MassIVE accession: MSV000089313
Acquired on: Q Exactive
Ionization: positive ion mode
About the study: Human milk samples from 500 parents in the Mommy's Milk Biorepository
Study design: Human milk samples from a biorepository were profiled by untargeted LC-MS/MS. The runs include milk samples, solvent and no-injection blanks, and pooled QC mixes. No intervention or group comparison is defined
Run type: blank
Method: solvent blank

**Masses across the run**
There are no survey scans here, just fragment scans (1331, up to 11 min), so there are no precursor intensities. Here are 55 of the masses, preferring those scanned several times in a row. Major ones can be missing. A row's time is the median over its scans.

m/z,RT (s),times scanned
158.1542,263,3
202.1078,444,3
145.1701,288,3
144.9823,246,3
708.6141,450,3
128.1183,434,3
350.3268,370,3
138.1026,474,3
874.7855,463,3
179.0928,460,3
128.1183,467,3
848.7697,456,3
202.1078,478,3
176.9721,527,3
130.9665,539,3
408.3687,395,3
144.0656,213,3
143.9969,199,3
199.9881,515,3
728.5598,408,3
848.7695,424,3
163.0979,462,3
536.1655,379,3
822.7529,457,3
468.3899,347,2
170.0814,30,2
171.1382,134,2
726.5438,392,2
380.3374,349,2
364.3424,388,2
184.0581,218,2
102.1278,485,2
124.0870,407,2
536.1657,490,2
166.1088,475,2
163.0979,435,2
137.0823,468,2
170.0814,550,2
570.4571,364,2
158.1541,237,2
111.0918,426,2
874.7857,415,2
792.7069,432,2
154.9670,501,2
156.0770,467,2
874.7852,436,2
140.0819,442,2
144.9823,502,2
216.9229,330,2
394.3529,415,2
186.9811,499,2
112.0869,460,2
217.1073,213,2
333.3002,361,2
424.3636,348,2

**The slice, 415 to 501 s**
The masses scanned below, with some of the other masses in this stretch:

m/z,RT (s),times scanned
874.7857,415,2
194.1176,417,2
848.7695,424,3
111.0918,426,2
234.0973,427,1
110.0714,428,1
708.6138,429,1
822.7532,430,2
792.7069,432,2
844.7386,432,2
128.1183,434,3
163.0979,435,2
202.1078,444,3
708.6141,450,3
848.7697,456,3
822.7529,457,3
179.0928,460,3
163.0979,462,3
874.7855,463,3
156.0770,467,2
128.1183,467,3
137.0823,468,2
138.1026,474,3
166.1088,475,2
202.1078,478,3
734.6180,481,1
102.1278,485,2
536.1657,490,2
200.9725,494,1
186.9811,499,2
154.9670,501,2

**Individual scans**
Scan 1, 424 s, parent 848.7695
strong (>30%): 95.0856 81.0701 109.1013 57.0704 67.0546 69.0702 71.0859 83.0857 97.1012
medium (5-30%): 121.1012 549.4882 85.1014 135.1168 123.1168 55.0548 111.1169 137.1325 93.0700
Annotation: Tentative composition C53H102NO6+.
Fragment ions: 55.0548 C4H7+; 57.0704 C4H9+; 67.0546 C5H7+; 69.0702 C5H9+; 71.0859 C5H11+; 81.0701 C6H9+; 83.0857 C6H11+; 85.1014 C6H13+; 93.0700 C7H9+; 95.0856 C7H11+; 97.1012 C7H13+; 109.1013 C8H13+; 111.1169 C8H15+; 121.1012 C9H13+; 123.1168 C9H15+; 135.1168 C10H15+; 137.1325 C10H17+; 549.4882 C35H65O4+

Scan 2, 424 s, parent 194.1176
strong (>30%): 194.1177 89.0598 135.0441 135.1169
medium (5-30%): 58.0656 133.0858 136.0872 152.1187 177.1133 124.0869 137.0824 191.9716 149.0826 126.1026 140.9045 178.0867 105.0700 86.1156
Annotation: Ion C11H16NO2+, likely [M+H]+ of C11H15NO2; structure open. Confidence 0.91.
Fragment ions: 58.0656 C3H8N+; 105.0700 C8H9+; 135.0441 C8H7O2+; 135.1169 C10H15+; 178.0867 C10H12NO2+; 194.1177 C11H16NO2+ (precursor)
Structure candidates for C11H15NO2 [M+H]+, most likely first: 3,4-Methylenedioxy-N-methylamphetamine (MDMA), CNC(C)Cc1ccc2c(c1)OCO2: 0.12; CCC(N)Cc1ccc2cc1OCO2: 0.06; 1,3-Benzodioxolylbutanamine, CCC(N)Cc1ccc2c(c1)OCO2: 0.04; other: 0.78

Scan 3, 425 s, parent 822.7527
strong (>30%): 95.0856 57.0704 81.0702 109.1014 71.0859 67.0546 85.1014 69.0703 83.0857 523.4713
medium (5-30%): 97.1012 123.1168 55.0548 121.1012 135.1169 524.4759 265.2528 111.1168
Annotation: Lipid: TG 48:1 (C51H96O6, [M+NH4]+).
Fragment ions: 55.0548 C4H7+; 57.0704 C4H9+; 67.0546 C5H7+; 69.0703 C5H9+; 71.0859 C5H11+; 81.0702 C6H9+; 83.0857 C6H11+; 85.1014 C6H13+; 95.0856 C7H11+; 97.1012 C7H13+; 109.1014 C8H13+; 111.1168 C8H15+; 121.1012 C9H13+; 123.1168 C9H15+; 135.1169 C10H15+; 265.2528 C18H33O+; 523.4713 C33H63O4+

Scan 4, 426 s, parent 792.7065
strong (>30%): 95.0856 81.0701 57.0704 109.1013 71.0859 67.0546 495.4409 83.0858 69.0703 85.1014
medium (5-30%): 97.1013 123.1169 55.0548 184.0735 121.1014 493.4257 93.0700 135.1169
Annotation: Tentative composition C49H94NO6+.
Fragment ions: 55.0548 C4H7+; 57.0704 C4H9+; 67.0546 C5H7+; 69.0703 C5H9+; 71.0859 C5H11+; 81.0701 C6H9+; 83.0858 C6H11+; 85.1014 C6H13+; 93.0700 C7H9+; 95.0856 C7H11+; 97.1013 C7H13+; 109.1013 C8H13+; 121.1014 C9H13+; 123.1169 C9H15+; 135.1169 C10H15+; 493.4257 C31H57O4+; 495.4409 C31H59O4+

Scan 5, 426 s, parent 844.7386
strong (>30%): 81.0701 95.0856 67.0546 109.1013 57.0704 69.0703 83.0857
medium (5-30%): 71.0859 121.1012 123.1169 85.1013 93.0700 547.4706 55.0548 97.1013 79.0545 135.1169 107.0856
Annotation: Ion formula C51H99NNaO6+; adduct and structure open. This ion alone may not settle the call. Confidence 0.93.
Fragment ions: 55.0548 C4H7+; 57.0704 C4H9+; 67.0546 C5H7+; 69.0703 C5H9+; 71.0859 C5H11+; 79.0545 C6H7+; 81.0701 C6H9+; 83.0857 C6H11+; 85.1013 C6H13+; 93.0700 C7H9+; 95.0856 C7H11+; 97.1013 C7H13+; 107.0856 C8H11+; 109.1013 C8H13+; 121.1012 C9H13+; 123.1169 C9H15+; 135.1169 C10H15+

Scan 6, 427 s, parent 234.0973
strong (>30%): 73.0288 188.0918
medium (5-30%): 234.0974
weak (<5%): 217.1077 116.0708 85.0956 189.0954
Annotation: Ion formula C9H16NO6+; adduct and structure open. Confidence 0.99. Class: Carboxylic acids and derivatives.
Fragment ions: 73.0288 C3H5O2+; 188.0918 C8H14NO4+; 234.0974 C9H16NO6+ (precursor)
Structure candidates for C9H15NO6 [M+H]+, most likely first: 2-[bis(2-formyloxyethyl)amino]ethyl formate, O=COCCN(CCOC=O)CCOC=O: 0.42; 3-[bis(2-formyloxyethyl)amino]propanoic acid, O=COCCN(CCOC=O)CCC(=O)O: 0.05; 3-[bis(2-carboxyethyl)amino]propanoic acid, O=C(O)CCN(CCC(=O)O)CCC(=O)O: 0.04; other: 0.49

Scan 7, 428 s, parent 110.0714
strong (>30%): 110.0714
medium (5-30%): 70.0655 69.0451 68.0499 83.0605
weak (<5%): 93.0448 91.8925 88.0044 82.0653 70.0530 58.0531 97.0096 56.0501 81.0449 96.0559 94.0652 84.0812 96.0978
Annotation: Ion formula C5H8N3+; adduct and structure open. Confidence 1.00.
Fragment ions: 56.0501 C3H6N+; 68.0499 C4H6N+; 69.0451 C3H5N2+; 70.0655 C4H8N+; 81.0449 C4H5N2+; 83.0605 C4H7N2+; 93.0448 C5H5N2+; 96.0559 C4H6N3+; 110.0714 C5H8N3+ (precursor)

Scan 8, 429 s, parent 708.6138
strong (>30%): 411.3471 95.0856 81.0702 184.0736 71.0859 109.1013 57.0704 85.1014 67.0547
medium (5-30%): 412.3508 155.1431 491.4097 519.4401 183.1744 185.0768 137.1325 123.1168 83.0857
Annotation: [M+NH4]+ of TG 40:2, C43H78O6 (rule-based lipid annotation).
Fragment ions: 57.0704 C4H9+; 67.0547 C5H7+; 71.0859 C5H11+; 81.0702 C6H9+; 83.0857 C6H11+; 85.1014 C6H13+; 95.0856 C7H11+; 109.1013 C8H13+; 123.1168 C9H15+; 137.1325 C10H17+; 155.1431 C10H19O+; 183.1744 C12H23O+; 411.3471 C25H47O4+; 491.4097 C31H55O4+; 519.4401 C33H59O4+

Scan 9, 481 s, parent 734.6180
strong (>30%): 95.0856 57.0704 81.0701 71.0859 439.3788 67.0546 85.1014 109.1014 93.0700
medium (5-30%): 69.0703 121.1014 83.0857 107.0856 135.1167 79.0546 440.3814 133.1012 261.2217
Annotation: Tentative formulas, best first: C40H85N3O6P+ 0.14. Fragments with one fitting formula: 135.1167 C10H15+, 133.1012 C10H13+, 121.1014 C9H13+, 109.1014 C8H13+, 107.0856 C8H11+, 95.0856 C7H11+, 93.0700 C7H9+, 85.1014 C6H13+, 83.0857 C6H11+, 81.0701 C6H9+, 79.0546 C6H7+, 71.0859 C5H11+, 69.0703 C5H9+, 67.0546 C5H7+, 57.0704 C4H9+.

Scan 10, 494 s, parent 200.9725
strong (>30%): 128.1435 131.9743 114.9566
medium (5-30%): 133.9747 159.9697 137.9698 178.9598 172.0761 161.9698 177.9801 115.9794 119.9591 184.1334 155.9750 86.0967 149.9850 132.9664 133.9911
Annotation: Likely inorganic or metal-containing ion. A better scan would help confirm this. Confidence 0.78.

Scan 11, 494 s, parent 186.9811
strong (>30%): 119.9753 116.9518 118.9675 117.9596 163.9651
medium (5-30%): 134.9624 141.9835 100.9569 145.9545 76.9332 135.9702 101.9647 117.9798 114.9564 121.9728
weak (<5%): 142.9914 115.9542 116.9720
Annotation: Likely inorganic or metal-containing ion. Confidence 0.80.

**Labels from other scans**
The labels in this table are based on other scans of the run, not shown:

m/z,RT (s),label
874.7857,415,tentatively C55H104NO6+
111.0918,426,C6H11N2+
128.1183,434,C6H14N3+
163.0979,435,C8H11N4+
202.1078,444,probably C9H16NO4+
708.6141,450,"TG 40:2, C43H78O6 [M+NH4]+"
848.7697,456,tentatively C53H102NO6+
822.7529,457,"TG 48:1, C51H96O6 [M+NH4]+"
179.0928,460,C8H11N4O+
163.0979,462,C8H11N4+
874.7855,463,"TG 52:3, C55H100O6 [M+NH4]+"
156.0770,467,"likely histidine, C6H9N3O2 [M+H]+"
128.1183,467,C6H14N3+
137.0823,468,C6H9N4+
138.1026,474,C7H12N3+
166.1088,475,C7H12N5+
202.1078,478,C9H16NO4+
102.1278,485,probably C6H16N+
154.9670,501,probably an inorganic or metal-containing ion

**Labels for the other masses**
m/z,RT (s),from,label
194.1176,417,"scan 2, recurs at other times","probably C11H15NO2 [M+H]+ (perhaps background, or a peak's tail)"
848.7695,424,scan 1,tentatively C53H102NO6+
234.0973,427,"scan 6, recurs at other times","C9H16NO6+ (perhaps background, or a peak's tail)"
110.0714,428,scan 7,C5H8N3+
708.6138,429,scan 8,"TG 40:2, C43H78O6 [M+NH4]+"
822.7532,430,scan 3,"TG 48:1, C51H96O6 [M+NH4]+"
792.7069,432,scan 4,tentatively C49H94NO6+
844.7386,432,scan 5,probably C51H99NNaO6+
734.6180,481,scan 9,unknown
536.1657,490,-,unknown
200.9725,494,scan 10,probably an inorganic or metal-containing ion
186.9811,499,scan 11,probably an inorganic or metal-containing ion